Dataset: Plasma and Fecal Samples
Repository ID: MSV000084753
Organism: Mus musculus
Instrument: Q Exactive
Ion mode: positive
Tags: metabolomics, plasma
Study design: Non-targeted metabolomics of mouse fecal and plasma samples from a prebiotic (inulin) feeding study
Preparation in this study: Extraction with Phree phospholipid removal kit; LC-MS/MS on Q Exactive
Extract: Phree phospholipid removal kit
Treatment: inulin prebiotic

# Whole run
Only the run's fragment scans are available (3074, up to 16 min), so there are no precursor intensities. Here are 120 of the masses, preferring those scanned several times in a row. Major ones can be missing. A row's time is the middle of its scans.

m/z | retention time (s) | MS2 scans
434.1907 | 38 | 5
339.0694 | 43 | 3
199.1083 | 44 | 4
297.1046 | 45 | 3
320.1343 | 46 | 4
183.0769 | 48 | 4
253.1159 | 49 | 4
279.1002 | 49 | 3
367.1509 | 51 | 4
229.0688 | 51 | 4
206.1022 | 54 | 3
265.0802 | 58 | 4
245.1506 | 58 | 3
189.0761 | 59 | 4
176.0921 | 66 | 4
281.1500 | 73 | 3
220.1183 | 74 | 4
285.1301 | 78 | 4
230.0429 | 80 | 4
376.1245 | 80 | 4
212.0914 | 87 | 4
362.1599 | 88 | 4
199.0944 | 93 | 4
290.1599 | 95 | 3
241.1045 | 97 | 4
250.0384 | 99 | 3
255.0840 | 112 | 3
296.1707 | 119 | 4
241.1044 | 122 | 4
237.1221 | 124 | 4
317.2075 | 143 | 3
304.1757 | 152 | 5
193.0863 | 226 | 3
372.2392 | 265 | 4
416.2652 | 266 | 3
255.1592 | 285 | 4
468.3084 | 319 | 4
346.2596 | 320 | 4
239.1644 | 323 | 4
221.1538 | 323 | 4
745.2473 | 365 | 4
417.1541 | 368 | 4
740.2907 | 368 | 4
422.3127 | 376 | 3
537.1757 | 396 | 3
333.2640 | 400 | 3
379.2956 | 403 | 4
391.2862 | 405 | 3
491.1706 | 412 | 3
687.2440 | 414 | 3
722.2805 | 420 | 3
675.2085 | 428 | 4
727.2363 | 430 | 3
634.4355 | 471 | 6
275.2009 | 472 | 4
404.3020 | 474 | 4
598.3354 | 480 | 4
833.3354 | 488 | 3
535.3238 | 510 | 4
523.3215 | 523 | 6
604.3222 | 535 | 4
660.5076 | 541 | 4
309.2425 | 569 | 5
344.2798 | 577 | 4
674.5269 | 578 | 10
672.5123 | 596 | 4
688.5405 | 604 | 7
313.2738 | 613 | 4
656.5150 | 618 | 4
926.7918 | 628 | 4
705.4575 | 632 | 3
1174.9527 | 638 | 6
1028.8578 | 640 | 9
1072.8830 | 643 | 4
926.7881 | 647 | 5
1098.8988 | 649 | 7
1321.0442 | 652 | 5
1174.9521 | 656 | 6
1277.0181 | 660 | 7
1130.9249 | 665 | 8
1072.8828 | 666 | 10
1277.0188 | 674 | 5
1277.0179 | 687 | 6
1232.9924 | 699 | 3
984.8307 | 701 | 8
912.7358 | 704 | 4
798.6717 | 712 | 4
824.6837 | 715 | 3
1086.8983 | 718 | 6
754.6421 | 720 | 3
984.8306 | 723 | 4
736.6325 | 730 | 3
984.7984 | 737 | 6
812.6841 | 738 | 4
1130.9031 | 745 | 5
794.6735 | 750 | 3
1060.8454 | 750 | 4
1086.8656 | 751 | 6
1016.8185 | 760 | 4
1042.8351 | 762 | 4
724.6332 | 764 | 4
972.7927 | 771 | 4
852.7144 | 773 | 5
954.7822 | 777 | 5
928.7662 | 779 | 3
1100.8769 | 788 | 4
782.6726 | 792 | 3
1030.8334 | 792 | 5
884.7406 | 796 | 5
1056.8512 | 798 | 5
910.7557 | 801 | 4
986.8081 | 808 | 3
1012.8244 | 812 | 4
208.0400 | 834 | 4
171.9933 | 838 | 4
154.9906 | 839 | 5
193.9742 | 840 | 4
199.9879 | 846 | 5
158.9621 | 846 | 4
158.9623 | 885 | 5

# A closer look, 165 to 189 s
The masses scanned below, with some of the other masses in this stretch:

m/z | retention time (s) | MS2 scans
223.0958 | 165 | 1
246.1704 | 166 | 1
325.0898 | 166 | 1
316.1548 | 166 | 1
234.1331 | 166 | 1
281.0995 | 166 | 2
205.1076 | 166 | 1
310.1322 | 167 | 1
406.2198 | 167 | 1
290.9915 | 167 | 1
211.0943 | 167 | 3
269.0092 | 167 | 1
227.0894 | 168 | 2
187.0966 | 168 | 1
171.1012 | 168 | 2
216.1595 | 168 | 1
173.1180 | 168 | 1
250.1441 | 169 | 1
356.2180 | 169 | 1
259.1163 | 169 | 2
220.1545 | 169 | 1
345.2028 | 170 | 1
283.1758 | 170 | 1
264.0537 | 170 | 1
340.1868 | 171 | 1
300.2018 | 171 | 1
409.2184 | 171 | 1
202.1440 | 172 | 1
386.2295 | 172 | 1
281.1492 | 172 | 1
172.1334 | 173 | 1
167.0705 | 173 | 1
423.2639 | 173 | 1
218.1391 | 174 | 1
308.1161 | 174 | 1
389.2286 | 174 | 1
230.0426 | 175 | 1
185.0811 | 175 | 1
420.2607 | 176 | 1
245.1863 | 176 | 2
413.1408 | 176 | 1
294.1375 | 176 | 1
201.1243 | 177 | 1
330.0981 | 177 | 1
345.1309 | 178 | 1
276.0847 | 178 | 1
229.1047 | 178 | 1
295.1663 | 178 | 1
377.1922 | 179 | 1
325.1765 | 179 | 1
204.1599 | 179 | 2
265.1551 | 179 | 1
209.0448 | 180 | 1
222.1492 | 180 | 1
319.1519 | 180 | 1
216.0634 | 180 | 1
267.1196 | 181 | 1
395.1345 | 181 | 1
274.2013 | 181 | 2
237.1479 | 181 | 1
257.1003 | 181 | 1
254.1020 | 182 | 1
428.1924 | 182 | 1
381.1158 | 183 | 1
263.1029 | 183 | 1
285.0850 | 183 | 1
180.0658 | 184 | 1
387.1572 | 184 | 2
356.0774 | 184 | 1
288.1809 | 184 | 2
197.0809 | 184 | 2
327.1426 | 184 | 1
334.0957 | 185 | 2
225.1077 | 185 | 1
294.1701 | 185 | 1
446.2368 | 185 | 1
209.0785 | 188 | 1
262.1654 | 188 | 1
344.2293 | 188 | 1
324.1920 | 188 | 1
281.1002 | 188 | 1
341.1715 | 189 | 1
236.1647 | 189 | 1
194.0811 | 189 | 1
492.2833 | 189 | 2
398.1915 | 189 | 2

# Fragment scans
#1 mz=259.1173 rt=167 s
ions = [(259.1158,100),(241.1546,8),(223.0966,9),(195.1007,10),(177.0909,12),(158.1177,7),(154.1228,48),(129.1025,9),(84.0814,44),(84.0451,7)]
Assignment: Losses from the precursor: 2 H2O to 223.0966, CH2O2 + H2O to 195.1007. Fragments with one fitting formula: 129.1025 C6H13N2O+, 84.0814 C5H10N+, 84.0451 C4H6NO+. No confident formula. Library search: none.

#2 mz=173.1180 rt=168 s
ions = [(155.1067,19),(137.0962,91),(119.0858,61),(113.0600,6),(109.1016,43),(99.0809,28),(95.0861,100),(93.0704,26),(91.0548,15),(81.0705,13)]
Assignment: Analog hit: gamma-Decalactone | CCCCCCC1CCC(=O)O1 | [M+H]+ | delta +1.9793 | +O -CH2. Likely C9H16O3, observed as [M+H]+. The link is tentative.
Fragment ions: 81.0705 C6H9+ (C3H8O3 lost); 91.0548 C7H7+; 93.0704 C7H9+; 95.0861 C7H11+ (C2H6O3 lost); 109.1016 C8H13+ (CH2O2 + H2O lost); 113.0600 C6H9O2+ (C3H8O lost); 119.0858 C9H11+ (3 H2O lost); 137.0962 C9H13O+ (2 H2O lost); 155.1067 C9H15O2+ (H2O lost)

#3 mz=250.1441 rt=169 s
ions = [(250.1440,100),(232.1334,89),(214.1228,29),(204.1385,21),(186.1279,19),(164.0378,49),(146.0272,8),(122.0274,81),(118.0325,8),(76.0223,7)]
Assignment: Ion formula C14H20NO3+; adduct and structure open. Estimated probability 1.00.
Fragment ions: 186.1279 C13H16N+ (CH2O2 + H2O lost); 204.1385 C13H18NO+ (CH2O2 lost); 214.1228 C14H16NO+ (2 H2O lost); 232.1334 C14H18NO2+ (H2O lost); 250.1440 precursor

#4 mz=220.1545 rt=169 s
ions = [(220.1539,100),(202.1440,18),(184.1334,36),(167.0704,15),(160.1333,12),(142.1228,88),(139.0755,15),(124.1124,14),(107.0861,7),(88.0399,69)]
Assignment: Ion formula C10H22NO4+; adduct and structure open. Estimated probability 1.00.
Fragment ions: 88.0399 C3H6NO2+; 107.0861 C8H11+; 124.1124 C8H14N+; 139.0755 C8H11O2+; 142.1228 C8H16NO+ (C2H6O3 lost); 160.1333 C8H18NO2+ (C2H4O2 lost); 184.1334 C10H18NO2+ (2 H2O lost); 202.1440 C10H20NO3+ (H2O lost); 220.1539 precursor

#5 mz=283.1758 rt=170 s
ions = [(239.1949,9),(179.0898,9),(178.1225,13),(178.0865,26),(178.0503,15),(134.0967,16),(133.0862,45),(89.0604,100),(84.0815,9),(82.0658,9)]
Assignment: Ion C12H27O7+, likely [M+H]+ of C12H26O7; structure open. Estimated probability 0.73.
Fragment ions: 89.0604 C4H9O2+; 133.0862 C6H13O3+
Chance of each structure for C12H26O7 [M+H]+: Hexaethylene glycol, OCCOCCOCCOCCOCCOCCO: 0.20; not listed: 0.80

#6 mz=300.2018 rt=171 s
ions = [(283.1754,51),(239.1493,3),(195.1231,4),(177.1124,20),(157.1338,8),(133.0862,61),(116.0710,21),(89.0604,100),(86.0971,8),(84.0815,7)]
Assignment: Comes out with scan 5, and together they fit one molecule, C12H26O7, as [M+H]+ there and [M+NH4]+ here. The ion is then C12H30NO7+.
Fragment ions: 89.0604 C4H9O2+; 133.0862 C6H13O3+; 283.1754 C12H27O7+ (NH3 lost)

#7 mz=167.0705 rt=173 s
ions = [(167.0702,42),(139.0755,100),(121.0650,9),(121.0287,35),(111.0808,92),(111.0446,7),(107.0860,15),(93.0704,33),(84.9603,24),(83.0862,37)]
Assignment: Ion formula C9H11O3+; adduct and structure open. Estimated probability 1.00.
Fragment ions: 83.0862 C6H11+ (C3O3 lost); 93.0704 C7H9+ (C2H2O3 lost); 111.0446 C6H7O2+ (C3H4O lost); 111.0808 C7H11O+ (C2O2 lost); 121.0287 C7H5O2+ (C2H6O lost); 121.0650 C8H9O+ (CH2O2 lost); 139.0755 C8H11O2+ (CO lost); 167.0702 precursor

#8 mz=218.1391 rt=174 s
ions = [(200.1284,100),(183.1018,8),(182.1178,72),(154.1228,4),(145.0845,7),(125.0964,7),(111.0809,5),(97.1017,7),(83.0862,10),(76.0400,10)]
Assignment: Ion formula C10H20NO4+; adduct and structure open. Estimated probability 1.00.
Fragment ions: 76.0400 C2H6NO2+; 83.0862 C6H11+; 97.1017 C7H13+; 111.0809 C7H11O+; 125.0964 C8H13O+ (C2H7NO3 lost); 154.1228 C9H16NO+ (CH2O2 + H2O lost); 182.1178 C10H16NO2+ (2 H2O lost); 183.1018 C10H15O3+ (H2O + NH3 lost); 200.1284 C10H18NO3+ (H2O lost)

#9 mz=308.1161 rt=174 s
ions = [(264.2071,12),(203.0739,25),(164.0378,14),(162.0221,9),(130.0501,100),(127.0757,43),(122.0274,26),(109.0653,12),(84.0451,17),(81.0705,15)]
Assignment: Ion C12H22NO6S+, likely [M+H]+ of C12H21NO6S; structure open. Estimated probability 0.97.
Fragment ions: 81.0705 C6H9+; 84.0451 C4H6NO+; 109.0653 C7H9O+; 122.0274 C3H8NO2S+; 127.0757 C7H11O2+; 130.0501 C5H8NO3+; 162.0221 C5H8NO3S+; 164.0378 C5H10NO3S+; 203.0739 C9H15O3S+

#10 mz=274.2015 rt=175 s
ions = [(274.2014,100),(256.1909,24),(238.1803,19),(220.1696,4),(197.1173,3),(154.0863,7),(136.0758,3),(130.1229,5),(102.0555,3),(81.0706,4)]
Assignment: Ion C14H28NO4+, likely [M+H]+ of C14H27NO4; structure open. Estimated probability 0.80.
Fragment ions: 81.0706 C6H9+; 102.0555 C4H8NO2+; 130.1229 C7H16NO+; 136.0758 C8H10NO+; 197.1173 C11H17O3+; 220.1696 C14H22NO+ (3 H2O lost); 238.1803 C14H24NO2+ (2 H2O lost); 256.1909 C14H26NO3+ (H2O lost); 274.2014 precursor

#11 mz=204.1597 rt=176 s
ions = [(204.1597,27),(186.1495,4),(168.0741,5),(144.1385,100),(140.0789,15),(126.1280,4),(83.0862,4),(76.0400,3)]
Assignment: Ion C10H22NO3+, likely [M+H]+ of C10H21NO3; structure open. Estimated probability 0.93.
Fragment ions: 126.1280 C8H16N+ (C2H6O3 lost); 144.1385 C8H18NO+ (C2H4O2 lost); 186.1495 C10H20NO2+ (H2O lost); 204.1597 precursor
Chance of each structure for C10H21NO3 [M+H]+: CCCCCC(CC(=O)O)NCCO (in silico): 0.16; 3-(6-hydroxyhexylamino)butanoic acid, CC(CC(=O)O)NCCCCCCO: 0.03; not listed: 0.81

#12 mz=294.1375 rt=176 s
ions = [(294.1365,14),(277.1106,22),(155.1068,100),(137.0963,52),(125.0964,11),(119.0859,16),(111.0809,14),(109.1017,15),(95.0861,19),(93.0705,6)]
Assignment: Ion formula C12H24NO5S+; adduct and structure open. Estimated probability 0.96.
Fragment ions: 93.0705 C7H9+; 95.0861 C7H11+; 109.1017 C8H13+; 111.0809 C7H11O+; 119.0859 C9H11+; 125.0964 C8H13O+; 137.0963 C9H13O+; 155.1068 C9H15O2+; 277.1106 C12H21O5S+ (NH3 lost); 294.1365 precursor

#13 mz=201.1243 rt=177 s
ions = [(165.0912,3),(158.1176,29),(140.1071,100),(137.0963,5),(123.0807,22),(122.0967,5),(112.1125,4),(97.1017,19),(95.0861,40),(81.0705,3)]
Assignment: Ion formula C9H17N2O3+; adduct and structure open. Estimated probability 1.00.
Fragment ions: 95.0861 C7H11+; 97.1017 C7H13+; 122.0967 C8H12N+ (CH5NO3 lost); 123.0807 C8H11O+ (CH6N2O2 lost); 140.1071 C8H14NO+ (CH3NO2 lost); 158.1176 C8H16NO2+ (HNCO lost)

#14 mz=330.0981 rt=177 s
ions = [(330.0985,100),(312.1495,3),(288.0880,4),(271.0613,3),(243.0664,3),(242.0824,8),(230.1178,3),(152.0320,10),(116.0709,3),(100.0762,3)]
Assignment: Comes out with scan 9, and together they fit one molecule, C12H21NO6S, as [M+H]+ there and [M+Na]+ here. That would make the ion C12H21NNaO6S+.
Fragment ions: 100.0762 C5H10NO+; 116.0709 C5H10NO2+; 152.0320 C5H7NNaO3+; 242.0824 C9H17NNaO3S+ (C3H4O3 lost); 243.0664 C9H16NaO4S+ (C3H5NO2 lost); 271.0613 C10H16NaO5S+ (C2H5NO lost); 288.0880 C10H19NNaO5S+ (C2H2O lost); 330.0985 precursor

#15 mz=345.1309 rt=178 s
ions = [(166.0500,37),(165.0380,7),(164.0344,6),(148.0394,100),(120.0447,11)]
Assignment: Ion C14H21N2O8+, likely [M+NH4]+ of C14H17NO8; structure open. Estimated probability 0.87.
Fragment ions: 120.0447 C7H6NO+; 148.0394 C8H6NO2+; 164.0344 C8H6NO3+; 166.0500 C8H8NO3+
Chance of each structure for C14H17NO8 [M+NH4]+: HBOA + O-Hex, O=C1Nc2ccccc2OC1OC1OC(CO)C(O)C(O)C1O: 0.23; O=C1Oc2ccccc2NC1OC1OC(CO)C(O)C(O)C1O: 0.07; O=C1C(OC2OC(CO)C(O)C(O)C2O)c2ccccc2N1O (in silico): 0.07; not listed: 0.63

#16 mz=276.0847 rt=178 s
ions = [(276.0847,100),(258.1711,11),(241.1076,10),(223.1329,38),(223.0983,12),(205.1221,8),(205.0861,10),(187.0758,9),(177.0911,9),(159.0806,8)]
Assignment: Ion formula C12H15NNaO5+; adduct and structure open. This ion alone may not settle the call.

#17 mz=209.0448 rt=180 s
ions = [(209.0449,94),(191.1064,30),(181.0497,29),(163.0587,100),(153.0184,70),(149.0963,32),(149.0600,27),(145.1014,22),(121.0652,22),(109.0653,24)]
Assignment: Best ion formula, uncertain: C10H9O5+.

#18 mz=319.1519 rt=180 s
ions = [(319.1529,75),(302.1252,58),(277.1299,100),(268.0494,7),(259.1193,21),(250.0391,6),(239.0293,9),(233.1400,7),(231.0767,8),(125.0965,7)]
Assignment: Best ion formula, uncertain: C14H19N6O3+. Estimated probability 0.77.
Fragment ions: 125.0965 C8H13O+; 231.0767 C12H11N2O3+ (C2H8N4 lost); 233.1400 C12H17N4O+ (C2H2N2O2 lost); 259.1193 C13H15N4O2+ (CH4N2O lost); 277.1299 C13H17N4O3+ (CH2N2 lost); 302.1252 C14H16N5O3+ (NH3 lost); 319.1529 precursor

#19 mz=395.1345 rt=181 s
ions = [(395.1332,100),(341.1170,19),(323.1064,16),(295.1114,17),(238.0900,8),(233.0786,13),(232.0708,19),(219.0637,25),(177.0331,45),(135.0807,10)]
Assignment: Fragments with one fitting formula: 135.0807 C9H11O+. No confident formula. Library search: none.

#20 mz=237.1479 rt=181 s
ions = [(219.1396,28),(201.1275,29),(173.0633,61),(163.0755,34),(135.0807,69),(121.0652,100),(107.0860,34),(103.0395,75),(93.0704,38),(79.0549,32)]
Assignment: Ion formula C14H21O3+; adduct and structure open. Estimated probability 1.00.
Fragment ions: 79.0549 C6H7+; 93.0704 C7H9+; 103.0395 C4H7O3+; 107.0860 C8H11+; 121.0652 C8H9O+; 135.0807 C9H11O+; 163.0755 C10H11O2+ (C4H10O lost); 201.1275 C14H17O+ (2 H2O lost); 219.1396 C14H19O2+ (H2O lost)

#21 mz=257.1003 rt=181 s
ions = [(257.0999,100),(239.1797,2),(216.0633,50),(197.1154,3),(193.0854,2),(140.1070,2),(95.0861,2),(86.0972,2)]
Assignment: Best ion formula, uncertain: C10H18NaO6+. This ion alone may not settle the call.

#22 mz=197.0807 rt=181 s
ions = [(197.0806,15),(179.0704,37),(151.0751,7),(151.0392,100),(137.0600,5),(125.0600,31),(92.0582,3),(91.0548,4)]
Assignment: [M+H]+ of C10H12O4; best candidate, uncertain: beta-Hydroxypropiovanillone, COc1cc(C(=O)CCO)ccc1O. Estimated probability 0.59.
Fragment ions: 91.0548 C7H7+; 125.0600 C7H9O2+ (C3H4O2 lost); 137.0600 C8H9O2+ (C2H4O2 lost); 151.0392 C8H7O3+ (C2H6O lost); 151.0751 C9H11O2+ (CH2O2 lost); 179.0704 C10H11O3+ (H2O lost); 197.0806 precursor
Chance of each structure for C10H12O4 [M+H]+: beta-Hydroxypropiovanillone, COc1cc(C(=O)CCO)ccc1O: 0.59; 3-hydroxy-1-(3-hydroxy-4-methoxyphenyl)propan-1-one, COc1ccc(C(=O)CCO)cc1O: 0.03; not listed: 0.38

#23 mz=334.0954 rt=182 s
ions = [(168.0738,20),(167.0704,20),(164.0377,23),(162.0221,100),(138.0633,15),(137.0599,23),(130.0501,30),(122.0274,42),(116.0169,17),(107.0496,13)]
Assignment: Ion C13H20NO7S+, likely [M+H]+ of C13H19NO7S; structure open. Estimated probability 0.95. Class: Carboxylic acids and derivatives.
Fragment ions: 107.0496 C7H7O+; 116.0169 C4H6NOS+; 122.0274 C3H8NO2S+; 130.0501 C5H8NO3+; 137.0599 C8H9O2+; 162.0221 C5H8NO3S+; 164.0377 C5H10NO3S+; 167.0704 C9H11O3+

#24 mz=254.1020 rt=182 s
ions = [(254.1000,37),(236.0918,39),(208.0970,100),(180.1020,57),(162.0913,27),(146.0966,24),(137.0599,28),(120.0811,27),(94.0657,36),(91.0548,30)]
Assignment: Ion C12H16NO5+, likely [M+H]+ of C12H15NO5; structure open. Estimated probability 0.91.
Fragment ions: 91.0548 C7H7+; 94.0657 C6H8N+; 120.0811 C8H10N+; 137.0599 C8H9O2+; 146.0966 C10H12N+; 162.0913 C10H12NO+ (C2H4O4 lost); 180.1020 C10H14NO2+ (C2H2O3 lost); 208.0970 C11H14NO3+ (CH2O2 lost); 236.0918 C12H14NO4+ (H2O lost); 254.1000 precursor
Chance of each structure for C12H15NO5 [M+H]+: O=Cc1ccc(CO)n1CCCCC(=O)C(=O)O (in silico): 0.07; 2-(2-formylpyrrol-1-yl)heptanedioic acid, O=Cc1cccn1C(CCCCC(=O)O)C(=O)O: 0.04; not listed: 0.89

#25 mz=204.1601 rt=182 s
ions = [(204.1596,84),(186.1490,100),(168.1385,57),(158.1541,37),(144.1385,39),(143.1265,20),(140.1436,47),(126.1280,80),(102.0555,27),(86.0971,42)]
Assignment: Ion C10H22NO3+, likely [M+H]+ of C10H21NO3; structure open. Estimated probability 0.97.
Fragment ions: 86.0971 C5H12N+; 102.0555 C4H8NO2+; 126.1280 C8H16N+ (C2H6O3 lost); 140.1436 C9H18N+ (CH2O2 + H2O lost); 144.1385 C8H18NO+ (C2H4O2 lost); 158.1541 C9H20NO+ (CH2O2 lost); 168.1385 C10H18NO+ (2 H2O lost); 186.1490 C10H20NO2+ (H2O lost); 204.1596 precursor
Chance of each structure for C10H21NO3 [M+H]+: 2-(2-hydroxybutylamino)-4-methylpentanoic acid, CCC(O)CNC(CC(C)C)C(=O)O: 0.07; 2-(3-hydroxybutan-2-ylamino)-4-methylpentanoic acid, CC(C)CC(NC(C)C(C)O)C(=O)O: 0.06; not listed: 0.87

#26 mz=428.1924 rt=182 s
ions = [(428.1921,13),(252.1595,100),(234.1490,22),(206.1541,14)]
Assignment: Best ion formula, uncertain: C20H30NO9+. Estimated probability 0.53.
Fragment ions: 206.1541 C13H20NO+; 234.1490 C14H20NO2+; 252.1595 C14H22NO3+; 428.1921 precursor

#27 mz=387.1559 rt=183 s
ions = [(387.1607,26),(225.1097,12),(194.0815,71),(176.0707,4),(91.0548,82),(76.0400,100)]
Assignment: Ion formula C20H23N2O6+; adduct and structure open. Estimated probability 0.98.
Fragment ions: 76.0400 C2H6NO2+; 91.0548 C7H7+; 194.0815 C10H12NO3+; 387.1607 precursor

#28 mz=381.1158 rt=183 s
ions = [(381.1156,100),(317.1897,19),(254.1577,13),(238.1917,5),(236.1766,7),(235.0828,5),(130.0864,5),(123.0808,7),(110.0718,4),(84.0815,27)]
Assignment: Fragments with one fitting formula: 123.0808 C8H11O+, 84.0815 C5H10N+. No confident formula. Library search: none.

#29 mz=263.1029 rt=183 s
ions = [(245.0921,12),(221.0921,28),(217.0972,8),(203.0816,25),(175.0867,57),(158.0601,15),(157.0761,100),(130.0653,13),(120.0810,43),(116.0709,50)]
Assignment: Ion C13H15N2O4+, likely [M+H]+ of C13H14N2O4; structure open. Estimated probability 0.99.
Fragment ions: 116.0709 C5H10NO2+; 120.0810 C8H10N+; 130.0653 C9H8N+; 157.0761 C10H9N2+; 158.0601 C10H8NO+; 175.0867 C10H11N2O+ (C3H4O3 lost); 203.0816 C11H11N2O2+ (C2H4O2 lost); 217.0972 C12H13N2O2+ (CH2O2 lost); 221.0921 C11H13N2O3+ (C2H2O lost); 245.0921 C13H13N2O3+ (H2O lost)
Chance of each structure for C13H14N2O4 [M+H]+: CC(=O)N1C(C(=O)O)CC2(O)c3ccccc3NC12: 0.40; 2-acetamido-3-(2-oxo-1,3-dihydroindol-3-yl)propanoic acid, CC(=O)NC(CC1C(=O)Nc2ccccc21)C(=O)O: 0.16; not listed: 0.44

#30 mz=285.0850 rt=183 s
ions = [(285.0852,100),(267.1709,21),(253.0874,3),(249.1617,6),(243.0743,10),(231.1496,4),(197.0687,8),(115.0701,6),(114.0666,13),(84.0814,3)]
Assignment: Elutes with scan 29, and together they fit one molecule, C13H14N2O4, as [M+H]+ there and [M+Na]+ here. The ion is then C13H14N2NaO4+.

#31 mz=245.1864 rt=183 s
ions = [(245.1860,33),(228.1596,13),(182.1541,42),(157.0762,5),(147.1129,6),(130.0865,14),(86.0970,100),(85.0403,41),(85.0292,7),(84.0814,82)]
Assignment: [M+H]+ of C12H24N2O3; a weak lead is Leucylleucine, CC(C)CC(N)C(=O)NC(CC(C)C)C(=O)O or something close to it. Estimated probability 0.62.
Fragment ions: 84.0814 C5H10N+; 85.0292 C4H5O2+; 85.0403 C3H5N2O+; 86.0970 C5H12N+; 130.0865 C6H12NO2+; 147.1129 C6H15N2O2+ (C6H10O lost); 182.1541 C11H20NO+ (CH5NO2 lost); 228.1596 C12H22NO3+ (NH3 lost); 245.1860 precursor
Chance of each structure for C12H24N2O3 [M+H]+: Leucylleucine, CC(C)CC(N)C(=O)NC(CC(C)C)C(=O)O: 0.11; Isoleucylisoleucine, CCC(C)C(N)C(=O)NC(C(=O)O)C(C)CC: 0.06; H-Leu-Ile-OH, CCC(C)C(NC(=O)C(N)CC(C)C)C(=O)O: 0.06; H-Ile-Leu-OH, CCC(C)C(N)C(=O)NC(CC(C)C)C(=O)O: 0.03; not listed: 0.74

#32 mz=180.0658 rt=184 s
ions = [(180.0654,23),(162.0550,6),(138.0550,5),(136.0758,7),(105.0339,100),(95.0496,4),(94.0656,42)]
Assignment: Ion C9H10NO3+, likely [M+H]+ of C9H9NO3; structure open. Estimated probability 0.98. Class: Benzene and substituted derivatives.
Fragment ions: 94.0656 C6H8N+ (C3H2O3 lost); 95.0496 C6H7O+ (C3H3NO2 lost); 105.0339 C7H5O+ (C2H5NO2 lost); 136.0758 C8H10NO+ (CO2 lost); 138.0550 C7H8NO2+ (C2H2O lost); 162.0550 C9H8NO2+ (H2O lost); 180.0654 precursor
Chance of each structure for C9H9NO3 [M+H]+: 4-Acetamidobenzoic acid, CC(=O)Nc1ccc(C(=O)O)cc1: 0.39; Hippuric acid, O=C(O)CNC(=O)c1ccccc1: 0.05; not listed: 0.56

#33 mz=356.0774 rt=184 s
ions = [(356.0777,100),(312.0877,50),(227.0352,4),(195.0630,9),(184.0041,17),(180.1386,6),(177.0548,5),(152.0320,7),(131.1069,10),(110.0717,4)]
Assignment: Appears at about the same time as scan 23, and together they fit one molecule, C13H19NO7S, as [M+H]+ there and [M+Na]+ here. So this ion is probably C13H19NNaO7S+.
Fragment ions: 131.1069 C7H15O2+; 152.0320 C5H7NNaO3+; 177.0548 C10H9O3+; 180.1386 C11H18NO+; 195.0630 C8H12NaO4+; 227.0352 C8H12NaO4S+; 312.0877 C12H19NNaO5S+ (CO2 lost); 356.0777 precursor

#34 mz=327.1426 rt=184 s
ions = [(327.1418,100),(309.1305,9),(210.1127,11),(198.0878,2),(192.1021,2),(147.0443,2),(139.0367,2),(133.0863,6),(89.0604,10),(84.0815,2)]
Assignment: Fragments with one fitting formula: 133.0863 C6H13O3+, 89.0604 C4H9O2+, 84.0815 C5H10N+. No confident formula. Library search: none.

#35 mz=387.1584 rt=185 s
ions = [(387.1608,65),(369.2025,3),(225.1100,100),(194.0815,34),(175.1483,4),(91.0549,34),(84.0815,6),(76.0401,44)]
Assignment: Fragments with one fitting formula: 91.0549 C7H7+, 84.0815 C5H10N+, 76.0401 C2H6NO2+. No confident formula. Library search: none.

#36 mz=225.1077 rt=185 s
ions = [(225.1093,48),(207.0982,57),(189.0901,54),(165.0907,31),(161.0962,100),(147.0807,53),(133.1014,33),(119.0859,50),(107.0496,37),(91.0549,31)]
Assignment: Losses from the precursor: H2O to 207.0982. Fragments with one fitting formula: 133.1014 C10H13+, 119.0859 C9H11+, 107.0496 C7H7O+, 91.0549 C7H7+. No confident formula. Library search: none.

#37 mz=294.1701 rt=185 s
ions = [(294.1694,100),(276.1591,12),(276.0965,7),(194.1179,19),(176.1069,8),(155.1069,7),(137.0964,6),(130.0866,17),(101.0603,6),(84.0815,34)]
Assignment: Ion formula C16H24NO4+; adduct and structure open. Estimated probability 0.98.
Fragment ions: 84.0815 C5H10N+; 101.0603 C5H9O2+; 130.0866 C6H12NO2+; 137.0964 C9H13O+; 155.1069 C9H15O2+; 176.1069 C11H14NO+; 194.1179 C11H16NO2+; 276.1591 C16H22NO3+ (H2O lost); 294.1694 precursor

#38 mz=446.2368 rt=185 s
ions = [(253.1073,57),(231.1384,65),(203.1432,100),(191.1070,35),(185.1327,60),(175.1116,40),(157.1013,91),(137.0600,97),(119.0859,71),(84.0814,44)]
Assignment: Ion formula C21H36NO9+; adduct and structure open. Estimated probability 1.00.
Fragment ions: 119.0859 C9H11+; 137.0600 C8H9O2+; 157.1013 C12H13+; 175.1116 C12H15O+; 185.1327 C14H17+; 191.1070 C12H15O2+; 203.1432 C14H19O+; 231.1384 C15H19O2+; 253.1073 C13H17O5+

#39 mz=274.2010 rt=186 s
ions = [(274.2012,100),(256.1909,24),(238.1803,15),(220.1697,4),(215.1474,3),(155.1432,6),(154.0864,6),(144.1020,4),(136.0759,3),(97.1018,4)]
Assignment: Ion C14H28NO4+, likely [M+H]+ of C14H27NO4; structure open. Estimated probability 0.82.
Fragment ions: 97.1018 C7H13+; 136.0759 C8H10NO+; 144.1020 C7H14NO2+; 155.1432 C10H19O+; 220.1697 C14H22NO+ (3 H2O lost); 238.1803 C14H24NO2+ (2 H2O lost); 256.1909 C14H26NO3+ (H2O lost); 274.2012 precursor

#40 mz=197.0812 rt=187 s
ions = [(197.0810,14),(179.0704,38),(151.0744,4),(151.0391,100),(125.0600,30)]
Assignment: [M+H]+ of C10H12O4; best candidate, uncertain: beta-Hydroxypropiovanillone, COc1cc(C(=O)CCO)ccc1O. Estimated probability 0.59.
Fragment ions: 125.0600 C7H9O2+ (C3H4O2 lost); 151.0391 C8H7O3+ (C2H6O lost); 179.0704 C10H11O3+ (H2O lost); 197.0810 precursor
Chance of each structure for C10H12O4 [M+H]+: beta-Hydroxypropiovanillone, COc1cc(C(=O)CCO)ccc1O: 0.59; 3-hydroxy-1-(3-hydroxy-4-methoxyphenyl)propan-1-one, COc1ccc(C(=O)CCO)cc1O: 0.03; not listed: 0.38

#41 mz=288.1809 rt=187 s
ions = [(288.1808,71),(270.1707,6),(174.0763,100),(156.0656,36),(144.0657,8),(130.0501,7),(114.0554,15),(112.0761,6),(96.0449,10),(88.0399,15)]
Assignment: Ion C14H26NO5+, likely [M+H]+ of C14H25NO5; structure open. Estimated probability 0.89.
Fragment ions: 88.0399 C3H6NO2+; 96.0449 C5H6NO+; 112.0761 C6H10NO+; 114.0554 C5H8NO2+; 130.0501 C5H8NO3+; 144.0657 C6H10NO3+; 156.0656 C7H10NO3+; 174.0763 C7H12NO4+; 270.1707 C14H24NO4+ (H2O lost); 288.1808 precursor

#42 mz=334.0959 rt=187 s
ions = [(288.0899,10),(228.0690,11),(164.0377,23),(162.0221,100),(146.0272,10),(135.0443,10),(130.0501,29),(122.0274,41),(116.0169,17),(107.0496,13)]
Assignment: Ion C13H20NO7S+, likely [M+H]+ of C13H19NO7S; structure open. Estimated probability 0.96.
Fragment ions: 107.0496 C7H7O+; 116.0169 C4H6NOS+; 122.0274 C3H8NO2S+; 130.0501 C5H8NO3+; 135.0443 C8H7O2+; 146.0272 C5H8NO2S+; 162.0221 C5H8NO3S+; 164.0377 C5H10NO3S+; 228.0690 C10H14NO3S+; 288.0899 C12H18NO5S+ (CH2O2 lost)

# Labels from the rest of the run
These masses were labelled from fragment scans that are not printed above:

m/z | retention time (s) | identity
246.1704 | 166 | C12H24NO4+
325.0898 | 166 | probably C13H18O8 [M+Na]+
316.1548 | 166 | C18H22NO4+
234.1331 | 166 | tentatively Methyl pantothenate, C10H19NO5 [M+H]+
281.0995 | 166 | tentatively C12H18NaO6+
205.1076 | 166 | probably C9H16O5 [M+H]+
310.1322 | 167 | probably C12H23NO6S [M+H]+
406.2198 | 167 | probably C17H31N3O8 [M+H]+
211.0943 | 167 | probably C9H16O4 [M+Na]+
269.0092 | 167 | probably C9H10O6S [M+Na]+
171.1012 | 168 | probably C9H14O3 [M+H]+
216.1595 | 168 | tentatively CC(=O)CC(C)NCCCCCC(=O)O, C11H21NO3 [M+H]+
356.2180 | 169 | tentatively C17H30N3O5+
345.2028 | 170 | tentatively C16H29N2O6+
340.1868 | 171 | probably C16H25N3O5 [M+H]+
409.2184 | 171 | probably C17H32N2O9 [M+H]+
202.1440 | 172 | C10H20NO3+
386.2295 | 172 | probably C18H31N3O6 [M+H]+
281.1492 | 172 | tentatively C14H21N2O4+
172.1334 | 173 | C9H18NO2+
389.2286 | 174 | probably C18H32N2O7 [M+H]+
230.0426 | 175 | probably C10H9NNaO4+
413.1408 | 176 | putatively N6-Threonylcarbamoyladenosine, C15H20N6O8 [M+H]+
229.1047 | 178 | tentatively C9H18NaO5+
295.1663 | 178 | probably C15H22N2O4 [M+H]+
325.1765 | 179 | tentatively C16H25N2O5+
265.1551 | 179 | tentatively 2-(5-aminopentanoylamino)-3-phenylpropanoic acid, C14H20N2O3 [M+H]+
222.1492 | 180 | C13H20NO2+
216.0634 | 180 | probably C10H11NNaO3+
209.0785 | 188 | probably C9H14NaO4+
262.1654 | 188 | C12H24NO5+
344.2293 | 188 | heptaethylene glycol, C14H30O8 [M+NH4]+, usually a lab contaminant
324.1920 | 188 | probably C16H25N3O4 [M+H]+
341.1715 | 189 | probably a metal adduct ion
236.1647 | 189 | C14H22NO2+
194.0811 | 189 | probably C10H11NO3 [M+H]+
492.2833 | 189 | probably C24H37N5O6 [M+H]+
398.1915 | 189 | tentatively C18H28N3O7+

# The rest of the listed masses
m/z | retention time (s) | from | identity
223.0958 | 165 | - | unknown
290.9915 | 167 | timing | probably [M+2Na-H]+ of the molecule that gives 269.0092 (C9H10O6S)
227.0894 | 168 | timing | probably [M+Na]+ of the molecule that gives 205.1076 (C9H16O5)
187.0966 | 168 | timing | probably [M+H-H2O]+ of the molecule that gives 205.1076 (C9H16O5)
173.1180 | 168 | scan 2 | probably C9H16O3 [M+H]+
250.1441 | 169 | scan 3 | C14H20NO3+
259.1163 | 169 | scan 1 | unknown
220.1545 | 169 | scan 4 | C10H22NO4+
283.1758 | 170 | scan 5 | probably C12H26O7 [M+H]+
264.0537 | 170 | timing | probably [M+NH4]+ of the molecule that gives 269.0092 (C9H10O6S)
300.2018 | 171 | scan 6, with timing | probably [M+NH4]+ of the molecule that gives 283.1758 (C12H26O7)
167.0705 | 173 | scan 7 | C9H11O3+
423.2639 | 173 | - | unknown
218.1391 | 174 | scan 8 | C10H20NO4+
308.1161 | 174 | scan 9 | probably C12H21NO6S [M+H]+
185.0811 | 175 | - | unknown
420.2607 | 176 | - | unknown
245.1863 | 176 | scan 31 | tentatively Leucylleucine or an isomer, C12H24N2O3 [M+H]+
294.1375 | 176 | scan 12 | C12H24NO5S+
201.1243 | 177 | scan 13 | C9H17N2O3+
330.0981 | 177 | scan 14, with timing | probably [M+Na]+ of the molecule that gives 308.1161 (C12H21NO6S)
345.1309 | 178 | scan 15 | probably C14H17NO8 [M+NH4]+
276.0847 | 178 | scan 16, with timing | probably [M+Na]+ of the molecule that gives 254.1020 (C12H15NO5)
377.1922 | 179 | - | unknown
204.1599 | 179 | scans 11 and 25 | probably C10H21NO3 [M+H]+
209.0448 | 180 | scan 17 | tentatively C10H9O5+
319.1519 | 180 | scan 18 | tentatively C14H19N6O3+
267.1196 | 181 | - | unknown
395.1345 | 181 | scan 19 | unknown
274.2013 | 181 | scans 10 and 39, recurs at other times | probably C14H27NO4 [M+H]+ (perhaps background, or a peak's tail)
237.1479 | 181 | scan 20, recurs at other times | C14H21O3+ (perhaps background, or a peak's tail)
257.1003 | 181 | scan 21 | tentatively C10H18NaO6+
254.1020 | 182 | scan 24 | probably C12H15NO5 [M+H]+
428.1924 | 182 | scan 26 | tentatively C20H30NO9+
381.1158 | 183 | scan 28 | unknown
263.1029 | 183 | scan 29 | probably C13H14N2O4 [M+H]+
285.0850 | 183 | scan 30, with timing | probably [M+Na]+ of the molecule that gives 263.1029 (C13H14N2O4)
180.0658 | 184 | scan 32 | probably C9H9NO3 [M+H]+
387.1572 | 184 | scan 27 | C20H23N2O6+
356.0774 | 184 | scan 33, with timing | probably [M+Na]+ of the molecule that gives 334.0957 (C13H19NO7S)
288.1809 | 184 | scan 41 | probably C14H25NO5 [M+H]+
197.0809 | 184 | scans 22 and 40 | tentatively beta-Hydroxypropiovanillone, C10H12O4 [M+H]+
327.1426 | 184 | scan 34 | unknown
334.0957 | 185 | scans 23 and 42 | probably C13H19NO7S [M+H]+
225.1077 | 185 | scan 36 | unknown
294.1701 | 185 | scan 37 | C16H24NO4+
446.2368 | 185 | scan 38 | C21H36NO9+
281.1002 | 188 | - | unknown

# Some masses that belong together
- At 166 s, 3 masses probably come from one molecule, C9H16O5: 205.1076 [M+H]+, 227.0894 [M+Na]+ and 187.0966 [M+H-H2O]+.
- At 167 s, 3 masses probably come from one molecule, C9H10O6S: 269.0092 [M+Na]+, 264.0537 [M+NH4]+ and 290.9915 [M+2Na-H]+.
- At 170 s, 2 masses probably come from one molecule, C12H26O7: 283.1758 [M+H]+ and 300.2018 [M+NH4]+.
- At 174 s, 2 masses probably come from one molecule, C12H21NO6S: 308.1161 [M+H]+ and 330.0981 [M+Na]+.
- At 182 s, 2 masses probably come from one molecule, C12H15NO5: 254.1020 [M+H]+ and 276.0847 [M+Na]+.
- At 183 s, 2 masses probably come from one molecule, C13H14N2O4: 263.1029 [M+H]+ and 285.0850 [M+Na]+.
- At 185 s, 2 masses probably come from one molecule, C13H19NO7S: 334.0957 [M+H]+ and 356.0774 [M+Na]+.